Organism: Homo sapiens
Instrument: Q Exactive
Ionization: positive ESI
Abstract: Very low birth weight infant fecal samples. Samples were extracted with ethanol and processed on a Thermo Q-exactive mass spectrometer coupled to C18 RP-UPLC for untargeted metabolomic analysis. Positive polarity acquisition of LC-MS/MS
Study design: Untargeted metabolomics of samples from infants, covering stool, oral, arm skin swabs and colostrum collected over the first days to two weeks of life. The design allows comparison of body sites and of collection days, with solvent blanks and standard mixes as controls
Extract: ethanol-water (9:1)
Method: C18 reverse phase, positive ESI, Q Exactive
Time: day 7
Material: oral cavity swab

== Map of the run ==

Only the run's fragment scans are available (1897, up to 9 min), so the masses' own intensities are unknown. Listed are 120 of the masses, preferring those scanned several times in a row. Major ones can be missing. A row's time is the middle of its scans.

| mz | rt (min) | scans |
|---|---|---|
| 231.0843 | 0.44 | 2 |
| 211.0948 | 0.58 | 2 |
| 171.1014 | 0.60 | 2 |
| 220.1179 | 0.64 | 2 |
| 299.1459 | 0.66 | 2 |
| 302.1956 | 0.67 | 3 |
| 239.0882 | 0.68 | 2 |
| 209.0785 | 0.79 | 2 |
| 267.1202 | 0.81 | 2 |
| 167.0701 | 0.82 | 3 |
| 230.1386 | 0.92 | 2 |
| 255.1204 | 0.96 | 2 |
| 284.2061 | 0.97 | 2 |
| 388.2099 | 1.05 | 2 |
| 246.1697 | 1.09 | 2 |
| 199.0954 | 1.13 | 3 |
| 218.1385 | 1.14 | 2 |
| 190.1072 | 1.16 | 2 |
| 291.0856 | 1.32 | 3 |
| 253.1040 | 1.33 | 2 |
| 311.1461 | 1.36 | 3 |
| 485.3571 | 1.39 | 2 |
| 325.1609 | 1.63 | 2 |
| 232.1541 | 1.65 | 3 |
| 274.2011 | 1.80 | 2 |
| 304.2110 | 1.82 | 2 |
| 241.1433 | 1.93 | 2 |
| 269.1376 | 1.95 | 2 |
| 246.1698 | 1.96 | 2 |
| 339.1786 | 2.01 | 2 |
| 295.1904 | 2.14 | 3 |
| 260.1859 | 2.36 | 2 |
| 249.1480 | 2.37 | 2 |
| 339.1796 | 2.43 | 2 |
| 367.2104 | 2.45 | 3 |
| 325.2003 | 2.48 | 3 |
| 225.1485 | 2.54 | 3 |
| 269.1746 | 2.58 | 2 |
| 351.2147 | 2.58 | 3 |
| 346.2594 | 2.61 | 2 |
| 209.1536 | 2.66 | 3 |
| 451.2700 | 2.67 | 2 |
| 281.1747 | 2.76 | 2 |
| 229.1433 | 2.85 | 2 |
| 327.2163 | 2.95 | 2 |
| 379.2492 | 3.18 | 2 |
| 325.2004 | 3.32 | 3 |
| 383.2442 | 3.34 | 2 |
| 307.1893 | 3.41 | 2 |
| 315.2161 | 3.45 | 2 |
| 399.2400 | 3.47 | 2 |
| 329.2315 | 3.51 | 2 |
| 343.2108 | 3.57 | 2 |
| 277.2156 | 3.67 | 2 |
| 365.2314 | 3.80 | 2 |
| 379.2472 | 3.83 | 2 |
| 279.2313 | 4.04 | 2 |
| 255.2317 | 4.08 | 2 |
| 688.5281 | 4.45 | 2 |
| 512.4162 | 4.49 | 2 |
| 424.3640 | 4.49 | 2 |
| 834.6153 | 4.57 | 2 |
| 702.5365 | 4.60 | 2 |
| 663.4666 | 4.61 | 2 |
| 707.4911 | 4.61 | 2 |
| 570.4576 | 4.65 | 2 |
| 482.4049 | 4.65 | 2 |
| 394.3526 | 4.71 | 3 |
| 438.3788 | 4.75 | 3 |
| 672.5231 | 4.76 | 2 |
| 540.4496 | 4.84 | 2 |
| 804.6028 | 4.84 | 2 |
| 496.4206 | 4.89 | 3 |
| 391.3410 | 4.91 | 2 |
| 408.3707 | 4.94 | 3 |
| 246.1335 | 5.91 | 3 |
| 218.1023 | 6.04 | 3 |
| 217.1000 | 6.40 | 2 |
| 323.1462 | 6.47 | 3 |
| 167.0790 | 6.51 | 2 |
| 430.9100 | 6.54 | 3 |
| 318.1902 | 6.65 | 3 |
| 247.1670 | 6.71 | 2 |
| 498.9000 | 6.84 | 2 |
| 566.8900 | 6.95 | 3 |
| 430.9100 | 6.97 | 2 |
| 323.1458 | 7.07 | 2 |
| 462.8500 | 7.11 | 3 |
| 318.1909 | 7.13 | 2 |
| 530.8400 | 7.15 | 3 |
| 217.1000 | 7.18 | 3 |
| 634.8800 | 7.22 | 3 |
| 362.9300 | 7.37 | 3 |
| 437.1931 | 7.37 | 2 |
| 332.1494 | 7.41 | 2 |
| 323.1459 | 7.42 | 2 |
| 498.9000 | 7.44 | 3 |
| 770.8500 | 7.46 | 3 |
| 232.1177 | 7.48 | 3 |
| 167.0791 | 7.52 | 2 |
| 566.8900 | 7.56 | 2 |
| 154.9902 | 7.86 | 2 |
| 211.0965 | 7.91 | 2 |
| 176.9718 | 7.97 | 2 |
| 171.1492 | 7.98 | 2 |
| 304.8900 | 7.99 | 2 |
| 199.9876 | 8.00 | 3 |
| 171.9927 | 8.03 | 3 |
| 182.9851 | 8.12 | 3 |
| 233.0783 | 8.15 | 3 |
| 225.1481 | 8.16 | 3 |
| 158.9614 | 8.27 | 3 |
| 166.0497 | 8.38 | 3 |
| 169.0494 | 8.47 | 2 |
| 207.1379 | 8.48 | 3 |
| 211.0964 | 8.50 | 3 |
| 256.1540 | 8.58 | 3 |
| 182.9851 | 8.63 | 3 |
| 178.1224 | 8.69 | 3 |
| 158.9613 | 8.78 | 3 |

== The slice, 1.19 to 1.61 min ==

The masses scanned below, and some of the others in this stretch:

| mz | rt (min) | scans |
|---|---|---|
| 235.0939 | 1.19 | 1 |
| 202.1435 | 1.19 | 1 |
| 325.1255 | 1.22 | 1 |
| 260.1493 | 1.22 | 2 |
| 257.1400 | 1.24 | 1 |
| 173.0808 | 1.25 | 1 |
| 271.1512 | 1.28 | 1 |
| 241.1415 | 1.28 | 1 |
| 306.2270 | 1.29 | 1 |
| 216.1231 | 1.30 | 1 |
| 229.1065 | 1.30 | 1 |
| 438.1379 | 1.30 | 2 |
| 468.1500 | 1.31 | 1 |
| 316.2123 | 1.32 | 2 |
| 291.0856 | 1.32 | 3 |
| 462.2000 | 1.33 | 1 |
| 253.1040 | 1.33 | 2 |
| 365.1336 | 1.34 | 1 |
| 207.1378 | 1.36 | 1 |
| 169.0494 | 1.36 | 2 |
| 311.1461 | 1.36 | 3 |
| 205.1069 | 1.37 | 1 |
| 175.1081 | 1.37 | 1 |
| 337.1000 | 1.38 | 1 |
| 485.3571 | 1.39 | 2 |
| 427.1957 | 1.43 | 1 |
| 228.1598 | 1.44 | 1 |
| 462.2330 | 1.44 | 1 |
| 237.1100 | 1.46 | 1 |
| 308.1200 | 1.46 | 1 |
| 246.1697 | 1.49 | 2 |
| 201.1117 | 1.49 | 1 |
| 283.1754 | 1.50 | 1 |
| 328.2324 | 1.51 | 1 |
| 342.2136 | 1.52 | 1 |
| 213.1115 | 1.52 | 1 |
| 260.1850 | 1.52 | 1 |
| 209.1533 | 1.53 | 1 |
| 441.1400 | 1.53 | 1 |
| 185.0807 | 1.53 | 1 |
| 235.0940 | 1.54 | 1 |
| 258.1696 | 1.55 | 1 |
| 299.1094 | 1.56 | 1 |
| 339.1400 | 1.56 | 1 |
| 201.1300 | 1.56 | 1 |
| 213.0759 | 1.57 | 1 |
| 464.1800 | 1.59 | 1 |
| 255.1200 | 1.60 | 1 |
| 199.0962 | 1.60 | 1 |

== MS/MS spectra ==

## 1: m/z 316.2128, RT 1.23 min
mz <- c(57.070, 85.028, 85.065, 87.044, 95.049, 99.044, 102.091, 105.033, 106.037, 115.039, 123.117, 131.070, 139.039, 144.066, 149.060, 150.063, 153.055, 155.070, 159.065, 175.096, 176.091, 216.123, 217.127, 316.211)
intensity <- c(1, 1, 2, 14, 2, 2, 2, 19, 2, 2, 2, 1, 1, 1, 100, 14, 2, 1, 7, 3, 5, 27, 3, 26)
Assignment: C16H30NO5+; most likely C16H29NO5 as [M+H]+. No structure assigned. This scan alone may not settle the call.
Ranked candidates for C16H29NO5 [M+H]+:
COC(=O)CCC(=O)OCCN1C(C)(C)CC(O)CC1(C)C (0.40)
C=C(CC(=O)OC)OOCCN1C(C)(C)CC(O)CC1(C)C (0.05)
COC(=O)CCC(=O)OCCN1C(C)(C)CCC(O)C1(C)C (0.03)
something else (0.52)
Peak assignments:
316.211 C16H30NO5+ (precursor)
216.123 C10H18NO4+ (loss of C6H12O)
176.091 C7H14NO4+ (loss of C9H16O)
159.065 C7H11O4+ (loss of C9H19NO)
149.060 C9H9O2+
105.033 C7H5O+
87.044 C4H7O2+

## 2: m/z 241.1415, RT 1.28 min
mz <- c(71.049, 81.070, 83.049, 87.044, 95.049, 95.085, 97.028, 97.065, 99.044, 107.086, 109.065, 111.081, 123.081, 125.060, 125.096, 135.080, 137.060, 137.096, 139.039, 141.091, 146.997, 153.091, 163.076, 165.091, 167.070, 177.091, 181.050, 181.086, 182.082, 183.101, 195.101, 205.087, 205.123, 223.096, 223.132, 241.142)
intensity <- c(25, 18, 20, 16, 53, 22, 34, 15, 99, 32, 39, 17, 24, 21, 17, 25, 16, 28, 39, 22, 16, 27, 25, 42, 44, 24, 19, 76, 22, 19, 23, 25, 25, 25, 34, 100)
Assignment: Precursor loses C2H6O to 195.101. Low-mass fragments fit 107.086 C8H11+, 95.085 C7H11+, 87.044 C4H7O2+, 71.049 C4H7O+.

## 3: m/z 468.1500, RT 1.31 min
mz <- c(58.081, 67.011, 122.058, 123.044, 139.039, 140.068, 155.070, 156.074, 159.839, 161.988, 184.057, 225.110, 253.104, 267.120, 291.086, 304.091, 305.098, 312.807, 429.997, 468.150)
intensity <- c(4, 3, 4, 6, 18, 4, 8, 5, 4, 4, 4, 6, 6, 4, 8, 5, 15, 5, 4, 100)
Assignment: Ion formula probably C21H26NO11+. This scan alone may not settle the call.

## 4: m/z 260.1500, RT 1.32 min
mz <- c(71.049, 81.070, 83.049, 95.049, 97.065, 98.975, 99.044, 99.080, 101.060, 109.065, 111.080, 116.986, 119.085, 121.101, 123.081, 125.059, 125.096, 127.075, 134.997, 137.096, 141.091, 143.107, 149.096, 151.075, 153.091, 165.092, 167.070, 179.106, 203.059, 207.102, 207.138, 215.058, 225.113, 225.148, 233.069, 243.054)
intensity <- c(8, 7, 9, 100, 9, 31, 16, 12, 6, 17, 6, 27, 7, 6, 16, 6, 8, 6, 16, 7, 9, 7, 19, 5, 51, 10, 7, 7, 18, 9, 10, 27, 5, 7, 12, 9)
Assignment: Ion formula probably C12H22NO5+. This scan alone may not settle the call.
Peak assignments:
225.113 C12H17O4+ (loss of H2O + NH3)
207.102 C12H15O3+ (loss of 2 H2O + NH3)
179.106 C11H15O2+
167.070 C9H11O3+
165.092 C10H13O2+
153.091 C9H13O2+ (loss of C3H9NO3)
151.075 C9H11O2+
149.096 C10H13O+
143.107 C8H15O2+ (loss of C4H7NO3)
141.091 C8H13O2+ (loss of C4H9NO3)
137.096 C9H13O+ (loss of C3H9NO4)
127.075 C7H11O2+ (loss of C5H11NO3)
125.059 C7H9O2+ (loss of C5H13NO3)
119.085 C9H11+
111.080 C7H11O+ (loss of C5H11NO4)
109.065 C7H9O+ (loss of C5H13NO4)
101.060 C5H9O2+ (loss of C7H13NO3)
99.080 C6H11O+ (loss of C6H11NO4)
99.044 C5H7O2+ (loss of C7H15NO3)
97.065 C6H9O+ (loss of C6H13NO4)
95.049 C6H7O+ (loss of C6H15NO4)
83.049 C5H7O+ (loss of C7H15NO4)
81.070 C6H9+ (loss of C6H13NO5)
71.049 C4H7O+ (loss of C8H15NO4)

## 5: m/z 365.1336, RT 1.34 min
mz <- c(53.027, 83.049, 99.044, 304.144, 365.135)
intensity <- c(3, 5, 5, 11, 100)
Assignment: Ion formula probably C20H22NaO5+. This scan alone may not settle the call.
Peak assignments:
365.135 C20H22NaO5+ (precursor)
304.144 C19H21NaO2+•
99.044 C5H7O2+
83.049 C5H7O+

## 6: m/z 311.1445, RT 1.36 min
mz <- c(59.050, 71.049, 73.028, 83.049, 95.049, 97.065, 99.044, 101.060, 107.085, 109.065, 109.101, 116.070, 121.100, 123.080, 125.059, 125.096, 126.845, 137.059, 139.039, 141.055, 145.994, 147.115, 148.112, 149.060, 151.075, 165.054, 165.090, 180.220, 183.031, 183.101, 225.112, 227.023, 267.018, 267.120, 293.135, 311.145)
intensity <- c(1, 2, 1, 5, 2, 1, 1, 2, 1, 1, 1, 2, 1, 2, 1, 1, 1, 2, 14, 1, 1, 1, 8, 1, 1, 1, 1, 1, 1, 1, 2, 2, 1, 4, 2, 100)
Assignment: Ion formula probably C14H24NaO6+. This scan alone may not settle the call.
Peak assignments:
311.145 C14H24NaO6+ (precursor)
293.135 C14H22NaO5+ (loss of H2O)
267.120 C12H20NaO5+ (loss of C2H4O)
225.112 C12H17O4+
183.101 C10H15O3+ (loss of C4H9NaO3)
165.090 C10H13O2+
165.054 C9H9O3+
151.075 C9H11O2+
149.060 C9H9O2+
141.055 C7H9O3+ (loss of C7H15NaO3)
139.039 C7H7O3+
137.059 C8H9O2+
125.059 C7H9O2+ (loss of C7H15NaO4)
109.101 C8H13+
109.065 C7H9O+
107.085 C8H11+
101.060 C5H9O2+
99.044 C5H7O2+
97.065 C6H9O+
95.049 C6H7O+
83.049 C5H7O+
73.028 C3H5O2+
71.049 C4H7O+
59.050 C3H7O+

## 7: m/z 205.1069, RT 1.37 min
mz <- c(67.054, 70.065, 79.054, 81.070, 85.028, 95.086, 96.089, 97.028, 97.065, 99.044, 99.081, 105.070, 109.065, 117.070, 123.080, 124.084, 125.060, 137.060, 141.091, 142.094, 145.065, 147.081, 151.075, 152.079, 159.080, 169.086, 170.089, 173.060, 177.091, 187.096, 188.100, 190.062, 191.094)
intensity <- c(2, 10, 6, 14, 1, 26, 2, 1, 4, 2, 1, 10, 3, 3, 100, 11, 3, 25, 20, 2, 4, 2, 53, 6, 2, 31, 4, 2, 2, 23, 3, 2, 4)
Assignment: Precursor loses H2O to 187.096, 2 H2O to 169.086, 3 H2O to 151.075, CH2O2 + H2O to 141.091. Low-mass fragments fit 95.086 C7H11+, 81.070 C6H9+, 70.065 C4H8N+.

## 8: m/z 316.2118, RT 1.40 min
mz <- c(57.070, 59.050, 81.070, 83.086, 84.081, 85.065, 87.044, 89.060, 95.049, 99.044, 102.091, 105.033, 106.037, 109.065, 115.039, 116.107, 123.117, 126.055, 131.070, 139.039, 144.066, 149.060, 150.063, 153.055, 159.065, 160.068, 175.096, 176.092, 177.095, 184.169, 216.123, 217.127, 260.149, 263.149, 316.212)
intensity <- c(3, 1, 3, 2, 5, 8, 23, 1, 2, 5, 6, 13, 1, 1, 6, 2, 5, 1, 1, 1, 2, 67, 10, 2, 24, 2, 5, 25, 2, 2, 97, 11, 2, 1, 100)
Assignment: Tentatively COC(=O)CCC(=O)OCCN1C(C)(C)CC(O)CC1(C)C or a related isomer (C16H29NO5, [M+H]+).
Ranked candidates for C16H29NO5 [M+H]+:
COC(=O)CCC(=O)OCCN1C(C)(C)CC(O)CC1(C)C (0.41)
C=C(CC(=O)OC)OOCCN1C(C)(C)CC(O)CC1(C)C (0.07)
COC(=O)CCC(=O)OCCN1C(C)(C)CCC(O)C1(C)C (0.05)
something else (0.47)
Peak assignments:
316.212 C16H30NO5+ (precursor)
216.123 C10H18NO4+ (loss of C6H12O)
176.092 C7H14NO4+ (loss of C9H16O)
175.096 C8H15O4+ (loss of C8H15NO)
159.065 C7H11O4+ (loss of C9H19NO)
149.060 C9H9O2+
123.117 C9H15+ (loss of C7H15NO5)
115.039 C5H7O3+
105.033 C7H5O+
102.091 C5H12NO+
99.044 C5H7O2+
87.044 C4H7O2+
85.065 C5H9O+
84.081 C5H10N+

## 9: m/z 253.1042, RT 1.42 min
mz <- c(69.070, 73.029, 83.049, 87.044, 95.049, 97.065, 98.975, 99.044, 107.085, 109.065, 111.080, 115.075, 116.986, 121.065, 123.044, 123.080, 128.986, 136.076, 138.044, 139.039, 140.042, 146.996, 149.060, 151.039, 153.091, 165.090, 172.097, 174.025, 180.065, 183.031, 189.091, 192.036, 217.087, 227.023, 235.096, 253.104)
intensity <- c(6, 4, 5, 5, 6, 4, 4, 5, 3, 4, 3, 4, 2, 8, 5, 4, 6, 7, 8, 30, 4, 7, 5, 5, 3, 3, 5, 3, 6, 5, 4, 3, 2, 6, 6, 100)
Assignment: C11H18NaO5+; most likely C11H18O5 as [M+Na]+. No structure assigned. This scan alone may not settle the call.
Peak assignments:
253.104 C11H18NaO5+ (precursor)
165.090 C10H13O2+
153.091 C9H13O2+ (loss of C2H5NaO3)
151.039 C8H7O3+
149.060 C9H9O2+
139.039 C7H7O3+
123.044 C7H7O2+
121.065 C8H9O+
115.075 C6H11O2+ (loss of C5H7NaO3)
111.080 C7H11O+ (loss of C4H7NaO4)
109.065 C7H9O+ (loss of C4H9NaO4)
107.085 C8H11+ (loss of C3H7NaO5)
99.044 C5H7O2+ (loss of C6H11NaO3)
97.065 C6H9O+ (loss of C5H9NaO4)
95.049 C6H7O+ (loss of C5H11NaO4)
87.044 C4H7O2+ (loss of C7H11NaO3)
83.049 C5H7O+ (loss of C6H11NaO4)
73.029 C3H5O2+ (loss of C8H13NaO3)
69.070 C5H9+ (loss of C6H9NaO5)

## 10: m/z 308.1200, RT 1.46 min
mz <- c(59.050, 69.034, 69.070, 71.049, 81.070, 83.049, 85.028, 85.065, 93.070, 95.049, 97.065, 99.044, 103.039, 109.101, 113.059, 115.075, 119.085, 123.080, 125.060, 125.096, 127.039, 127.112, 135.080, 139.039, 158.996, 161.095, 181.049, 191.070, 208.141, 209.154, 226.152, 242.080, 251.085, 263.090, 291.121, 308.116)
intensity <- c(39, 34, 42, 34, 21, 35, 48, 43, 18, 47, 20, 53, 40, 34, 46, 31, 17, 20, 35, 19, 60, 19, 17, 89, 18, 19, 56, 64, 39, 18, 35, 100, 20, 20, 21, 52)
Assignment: Low-mass fragments fit 139.039 C7H7O3+, 103.039 C4H7O3+, 93.070 C7H9+, 85.028 C4H5O2+, 81.070 C6H9+, 69.070 C5H9+, 69.034 C4H5O+, 59.050 C3H7O+.

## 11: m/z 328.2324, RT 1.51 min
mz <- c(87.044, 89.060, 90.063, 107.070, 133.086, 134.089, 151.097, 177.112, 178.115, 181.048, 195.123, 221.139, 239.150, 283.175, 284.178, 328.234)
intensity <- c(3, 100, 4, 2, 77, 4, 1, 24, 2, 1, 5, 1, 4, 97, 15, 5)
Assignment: [M+NH4]+ of C14H30O7; best candidate, uncertain: CCOCCOCCOCCOCCOCCOCCO. Likely class: Organooxygen compounds.
Ranked candidates for C14H30O7 [M+NH4]+:
CCOCCOCCOCCOCCOCCOCCO (0.63)
something else (0.37)
Peak assignments:
328.234 C14H34NO7+ (precursor)
283.175 C12H27O7+ (loss of C2H7N)
195.123 C8H19O5+ (loss of C6H15NO2)
177.112 C8H17O4+
133.086 C6H13O3+
89.060 C4H9O2+

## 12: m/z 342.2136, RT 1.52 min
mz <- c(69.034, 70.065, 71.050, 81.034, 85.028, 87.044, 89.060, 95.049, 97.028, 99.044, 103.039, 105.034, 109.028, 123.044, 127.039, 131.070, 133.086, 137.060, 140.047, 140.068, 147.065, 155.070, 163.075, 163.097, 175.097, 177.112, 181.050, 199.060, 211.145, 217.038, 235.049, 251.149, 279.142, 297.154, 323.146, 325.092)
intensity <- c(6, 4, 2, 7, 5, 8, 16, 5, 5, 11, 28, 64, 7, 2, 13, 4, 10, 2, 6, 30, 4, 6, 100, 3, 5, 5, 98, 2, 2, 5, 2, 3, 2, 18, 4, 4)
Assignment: C14H32NO8+; most likely C14H28O8 as [M+NH4]+. No structure assigned. This scan alone may not settle the call.
Peak assignments:
297.154 C12H25O8+ (loss of C2H7N)
181.050 C9H9O4+
177.112 C8H17O4+ (loss of C6H15NO4)
175.097 C8H15O4+
163.075 C10H11O2+
155.070 C8H11O3+
147.065 C6H11O4+
133.086 C6H13O3+
131.070 C6H11O3+
127.039 C6H7O3+
109.028 C6H5O2+
105.034 C7H5O+
103.039 C4H7O3+
99.044 C5H7O2+
97.028 C5H5O2+
95.049 C6H7O+
89.060 C4H9O2+
87.044 C4H7O2+
85.028 C4H5O2+
81.034 C5H5O+
69.034 C4H5O+

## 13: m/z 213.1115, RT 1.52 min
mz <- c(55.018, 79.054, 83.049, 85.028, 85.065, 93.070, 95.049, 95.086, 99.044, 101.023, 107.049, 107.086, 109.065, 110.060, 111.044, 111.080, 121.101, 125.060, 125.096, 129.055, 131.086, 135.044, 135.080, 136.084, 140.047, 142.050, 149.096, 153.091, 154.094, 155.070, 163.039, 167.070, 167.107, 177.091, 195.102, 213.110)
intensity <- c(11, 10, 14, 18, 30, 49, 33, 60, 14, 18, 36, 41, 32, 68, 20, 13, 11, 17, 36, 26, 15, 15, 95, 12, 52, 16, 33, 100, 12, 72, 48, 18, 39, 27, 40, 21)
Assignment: The ion is C11H17O4+. This scan alone may not settle the call.
Peak assignments:
213.110 C11H17O4+ (precursor)
195.102 C11H15O3+ (loss of H2O)
177.091 C11H13O2+ (loss of 2 H2O)
167.107 C10H15O2+ (loss of CH2O2)
167.070 C9H11O3+ (loss of C2H6O)
155.070 C8H11O3+ (loss of C3H6O)
153.091 C9H13O2+ (loss of C2H4O2)
149.096 C10H13O+ (loss of CH2O2 + H2O)
140.047 C7H8O3+•
135.080 C9H11O+ (loss of C2H6O3)
135.044 C8H7O2+
131.086 C10H11+
129.055 C6H9O3+ (loss of C5H8O)
125.060 C7H9O2+ (loss of C4H8O2)
111.080 C7H11O+ (loss of C4H6O3)
111.044 C6H7O2+ (loss of C5H10O2)
109.065 C7H9O+ (loss of C4H8O3)
107.086 C8H11+ (loss of C3H6O4)
107.049 C7H7O+ (loss of C4H10O3)
101.023 C4H5O3+ (loss of C7H12O)
99.044 C5H7O2+ (loss of C6H10O2)
95.086 C7H11+ (loss of C4H6O4)
95.049 C6H7O+ (loss of C5H10O3)
93.070 C7H9+ (loss of C4H8O4)
85.065 C5H9O+ (loss of C6H8O3)
85.028 C4H5O2+ (loss of C7H12O2)
83.049 C5H7O+ (loss of C6H10O3)
79.054 C6H7+ (loss of C5H10O4)
55.018 C3H3O+ (loss of C8H14O3)

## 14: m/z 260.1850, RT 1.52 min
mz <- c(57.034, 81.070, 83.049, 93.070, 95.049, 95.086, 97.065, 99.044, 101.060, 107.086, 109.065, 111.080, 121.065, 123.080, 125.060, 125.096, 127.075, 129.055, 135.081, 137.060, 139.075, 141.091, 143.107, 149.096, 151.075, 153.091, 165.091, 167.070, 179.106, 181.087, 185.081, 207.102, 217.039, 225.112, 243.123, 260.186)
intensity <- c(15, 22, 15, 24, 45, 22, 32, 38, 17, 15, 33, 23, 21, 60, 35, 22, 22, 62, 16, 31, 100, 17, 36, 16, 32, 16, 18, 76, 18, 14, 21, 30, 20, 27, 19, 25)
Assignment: C13H26NO4+; most likely C13H22O4 as [M+NH4]+. No structure assigned. This scan alone may not settle the call.
Peak assignments:
260.186 C13H26NO4+ (precursor)
179.106 C11H15O2+
165.091 C10H13O2+
149.096 C10H13O+
143.107 C8H15O2+ (loss of C5H11NO2)
141.091 C8H13O2+ (loss of C5H13NO2)
139.075 C8H11O2+
137.060 C8H9O2+
135.081 C9H11O+
129.055 C6H9O3+ (loss of C7H17NO)
127.075 C7H11O2+ (loss of C6H15NO2)
125.060 C7H9O2+
121.065 C8H9O+
111.080 C7H11O+ (loss of C6H15NO3)
109.065 C7H9O+
107.086 C8H11+
101.060 C5H9O2+ (loss of C8H17NO2)
99.044 C5H7O2+ (loss of C8H19NO2)
97.065 C6H9O+ (loss of C7H17NO3)
95.086 C7H11+ (loss of C6H15NO4)
95.049 C6H7O+
93.070 C7H9+
83.049 C5H7O+ (loss of C8H19NO3)
81.070 C6H9+ (loss of C7H17NO4)
57.034 C3H5O+

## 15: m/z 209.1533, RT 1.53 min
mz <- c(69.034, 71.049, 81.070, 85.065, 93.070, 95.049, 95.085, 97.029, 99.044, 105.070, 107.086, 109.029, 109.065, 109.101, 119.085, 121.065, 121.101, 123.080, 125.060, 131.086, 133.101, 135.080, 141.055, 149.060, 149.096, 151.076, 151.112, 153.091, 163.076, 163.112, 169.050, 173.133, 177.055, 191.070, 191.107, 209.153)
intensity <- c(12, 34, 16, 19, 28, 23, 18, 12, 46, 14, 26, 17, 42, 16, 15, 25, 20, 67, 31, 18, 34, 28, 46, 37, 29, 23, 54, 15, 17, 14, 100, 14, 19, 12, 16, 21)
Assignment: C13H21O2+; most likely C13H20O2 as [M+H]+. No structure assigned.
Peak assignments:
209.153 C13H21O2+ (precursor)
173.133 C13H17+ (loss of 2 H2O)
163.112 C11H15O+ (loss of C2H6O)
153.091 C9H13O2+ (loss of C4H8)
151.112 C10H15O+ (loss of C3H6O)
151.076 C9H11O2+ (loss of C4H10)
149.096 C10H13O+ (loss of C3H8O)
135.080 C9H11O+ (loss of C4H10O)
133.101 C10H13+ (loss of C3H8O2)
131.086 C10H11+
125.060 C7H9O2+ (loss of C6H12)
121.065 C8H9O+ (loss of C5H12O)
119.085 C9H11+ (loss of C4H10O2)
109.101 C8H13+ (loss of C5H8O2)
109.065 C7H9O+ (loss of C6H12O)
109.029 C6H5O2+ (loss of C7H16)
107.086 C8H11+ (loss of C5H10O2)
105.070 C8H9+ (loss of C5H12O2)
99.044 C5H7O2+ (loss of C8H14)
97.029 C5H5O2+ (loss of C8H16)
95.085 C7H11+ (loss of C6H10O2)
95.049 C6H7O+ (loss of C7H14O)
93.070 C7H9+ (loss of C6H12O2)
85.065 C5H9O+ (loss of C8H12O)
81.070 C6H9+ (loss of C7H12O2)
71.049 C4H7O+ (loss of C9H14O)
69.034 C4H5O+ (loss of C9H16O)

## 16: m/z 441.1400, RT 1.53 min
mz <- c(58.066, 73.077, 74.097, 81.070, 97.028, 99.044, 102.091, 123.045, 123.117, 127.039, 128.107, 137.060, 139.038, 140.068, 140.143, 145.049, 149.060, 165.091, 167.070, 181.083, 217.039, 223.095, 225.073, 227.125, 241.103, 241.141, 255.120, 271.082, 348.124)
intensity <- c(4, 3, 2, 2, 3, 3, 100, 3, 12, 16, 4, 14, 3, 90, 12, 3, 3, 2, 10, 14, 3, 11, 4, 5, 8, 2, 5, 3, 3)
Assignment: Low-mass fragments fit 140.143 C9H18N+, 123.117 C9H15+.

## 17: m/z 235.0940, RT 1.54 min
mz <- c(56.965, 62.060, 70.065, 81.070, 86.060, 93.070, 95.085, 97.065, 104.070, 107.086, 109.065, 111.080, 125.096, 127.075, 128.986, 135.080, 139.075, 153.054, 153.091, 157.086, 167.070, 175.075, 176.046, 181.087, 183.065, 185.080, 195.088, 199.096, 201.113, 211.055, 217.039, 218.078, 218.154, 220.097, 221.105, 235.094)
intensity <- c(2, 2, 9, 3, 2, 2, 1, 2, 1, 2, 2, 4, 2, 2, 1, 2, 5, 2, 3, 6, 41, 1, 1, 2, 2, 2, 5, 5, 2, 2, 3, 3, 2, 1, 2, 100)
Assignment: Low-mass fragments fit 81.070 C6H9+, 70.065 C4H8N+. Commonly read as 70.065 (proline immonium), though other structures fit.

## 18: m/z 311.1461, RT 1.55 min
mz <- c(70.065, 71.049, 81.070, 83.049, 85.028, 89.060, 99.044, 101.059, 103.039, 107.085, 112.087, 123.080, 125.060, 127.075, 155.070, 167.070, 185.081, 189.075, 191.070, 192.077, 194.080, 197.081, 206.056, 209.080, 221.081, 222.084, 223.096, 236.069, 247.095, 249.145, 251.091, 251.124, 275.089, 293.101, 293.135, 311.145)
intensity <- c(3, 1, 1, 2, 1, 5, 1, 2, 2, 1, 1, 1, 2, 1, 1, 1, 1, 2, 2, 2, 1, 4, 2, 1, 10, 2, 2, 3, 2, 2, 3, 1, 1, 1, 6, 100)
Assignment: Precursor loses H2O to 293.135, C2H4O2 to 251.124. Low-mass fragments fit 125.060 C7H9O2+, 112.087 C5H10N3+, 107.085 C8H11+, 103.039 C4H7O3+, 89.060 C4H9O2+, 85.028 C4H5O2+, 81.070 C6H9+, 71.049 C4H7O+, 70.065 C4H8N+. Commonly read as 89.060 (polyethylene glycol unit), 70.065 (proline immonium), though other structures fit. Formula candidates: C12H19N6O4+, score 0.14.

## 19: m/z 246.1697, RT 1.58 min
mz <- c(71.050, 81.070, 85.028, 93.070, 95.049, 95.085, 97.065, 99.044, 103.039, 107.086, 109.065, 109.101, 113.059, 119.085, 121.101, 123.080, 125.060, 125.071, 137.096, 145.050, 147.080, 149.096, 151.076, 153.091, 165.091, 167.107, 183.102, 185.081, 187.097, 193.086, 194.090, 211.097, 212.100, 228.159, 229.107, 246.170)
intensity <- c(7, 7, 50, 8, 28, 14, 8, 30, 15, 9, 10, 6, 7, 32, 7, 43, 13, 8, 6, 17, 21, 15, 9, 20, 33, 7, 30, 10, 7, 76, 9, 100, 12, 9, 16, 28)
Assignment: C12H24NO4+; most likely C12H20O4 as [M+NH4]+. No structure assigned. This scan alone may not settle the call.
Ranked candidates for C12H20O4 [M+NH4]+:
CC(=O)CCC(=O)CCCCCCC(=O)O (in silico) (0.10)
something else (0.90)
Peak assignments:
246.170 C12H24NO4+ (precursor)
228.159 C12H22NO3+ (loss of H2O)
187.097 C9H15O4+ (loss of C3H9N)
183.102 C10H15O3+
167.107 C10H15O2+
165.091 C10H13O2+
153.091 C9H13O2+
151.076 C9H11O2+
149.096 C10H13O+
147.080 C10H11O+
145.050 C6H9O4+ (loss of C6H15N)
137.096 C9H13O+
125.060 C7H9O2+
119.085 C9H11+
113.059 C6H9O2+ (loss of C6H15NO2)
109.101 C8H13+ (loss of C4H11NO4)
109.065 C7H9O+
107.086 C8H11+
103.039 C4H7O3+ (loss of C8H17NO)
99.044 C5H7O2+ (loss of C7H17NO2)
97.065 C6H9O+ (loss of C6H15NO3)
95.085 C7H11+ (loss of C5H13NO4)
95.049 C6H7O+
93.070 C7H9+
85.028 C4H5O2+ (loss of C8H19NO2)
81.070 C6H9+ (loss of C6H15NO4)
71.050 C4H7O+ (loss of C8H17NO3)

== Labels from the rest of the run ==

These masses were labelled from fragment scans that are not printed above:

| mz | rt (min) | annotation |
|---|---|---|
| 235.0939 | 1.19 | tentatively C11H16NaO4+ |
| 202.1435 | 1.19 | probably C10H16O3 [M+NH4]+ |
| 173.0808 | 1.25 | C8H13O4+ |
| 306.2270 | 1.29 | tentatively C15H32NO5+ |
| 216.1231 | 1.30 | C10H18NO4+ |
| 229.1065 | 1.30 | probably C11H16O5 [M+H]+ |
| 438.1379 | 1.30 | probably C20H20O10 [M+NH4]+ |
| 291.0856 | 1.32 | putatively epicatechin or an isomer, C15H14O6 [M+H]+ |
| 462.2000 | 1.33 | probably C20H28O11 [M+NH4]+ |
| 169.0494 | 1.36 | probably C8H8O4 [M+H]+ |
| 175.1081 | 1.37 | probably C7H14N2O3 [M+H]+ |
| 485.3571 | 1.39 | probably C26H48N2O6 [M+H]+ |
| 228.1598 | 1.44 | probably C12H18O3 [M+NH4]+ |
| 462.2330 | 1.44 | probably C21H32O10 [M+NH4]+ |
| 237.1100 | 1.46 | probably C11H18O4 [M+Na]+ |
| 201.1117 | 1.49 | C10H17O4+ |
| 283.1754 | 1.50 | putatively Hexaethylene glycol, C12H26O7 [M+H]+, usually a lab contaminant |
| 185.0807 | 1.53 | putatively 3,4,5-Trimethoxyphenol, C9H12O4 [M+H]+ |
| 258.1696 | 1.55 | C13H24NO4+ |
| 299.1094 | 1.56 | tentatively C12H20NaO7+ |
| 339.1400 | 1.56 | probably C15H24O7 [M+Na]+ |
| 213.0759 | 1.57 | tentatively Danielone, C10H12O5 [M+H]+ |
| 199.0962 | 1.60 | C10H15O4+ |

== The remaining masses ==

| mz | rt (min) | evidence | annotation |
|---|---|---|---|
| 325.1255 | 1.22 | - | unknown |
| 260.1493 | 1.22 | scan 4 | tentatively C12H22NO5+ |
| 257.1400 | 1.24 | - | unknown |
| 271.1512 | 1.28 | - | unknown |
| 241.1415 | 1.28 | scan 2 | unknown |
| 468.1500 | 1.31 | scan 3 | tentatively C21H26NO11+ |
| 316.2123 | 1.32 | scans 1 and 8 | tentatively COC(=O)CCC(=O)OCCN1C(C)(C)CC(O)CC1(C)C or an isomer, C16H29NO5 [M+H]+, usually a lab contaminant |
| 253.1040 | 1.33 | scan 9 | probably C11H18O5 [M+Na]+ |
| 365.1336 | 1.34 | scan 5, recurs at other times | tentatively C20H22NaO5+ (perhaps background, or a peak's tail) |
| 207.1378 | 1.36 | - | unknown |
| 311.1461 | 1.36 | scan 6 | tentatively C14H24NaO6+ |
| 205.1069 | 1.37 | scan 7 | unknown |
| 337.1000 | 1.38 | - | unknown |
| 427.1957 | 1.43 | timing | probably [M+H-H2O]+ of the molecule that gives 462.2330 (C21H32O10) |
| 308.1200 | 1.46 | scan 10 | unknown |
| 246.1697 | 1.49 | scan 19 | probably C12H20O4 [M+NH4]+ |
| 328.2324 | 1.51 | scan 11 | tentatively CCOCCOCCOCCOCCOCCOCCO, C14H30O7 [M+NH4]+, usually a lab contaminant |
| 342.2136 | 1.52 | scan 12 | probably C14H28O8 [M+NH4]+ |
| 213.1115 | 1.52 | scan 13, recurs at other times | probably C11H17O4+ (perhaps background, or a peak's tail) |
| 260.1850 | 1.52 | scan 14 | probably C13H22O4 [M+NH4]+ |
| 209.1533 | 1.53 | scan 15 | probably C13H20O2 [M+H]+ |
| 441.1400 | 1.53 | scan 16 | unknown |
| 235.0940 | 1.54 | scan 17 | unknown |
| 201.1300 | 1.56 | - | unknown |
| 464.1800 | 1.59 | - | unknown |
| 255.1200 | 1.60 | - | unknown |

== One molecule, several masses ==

- At 1.44 min, 2 masses probably come from one molecule, C21H32O10: 462.2330 [M+NH4]+ and 427.1957 [M+H-H2O]+.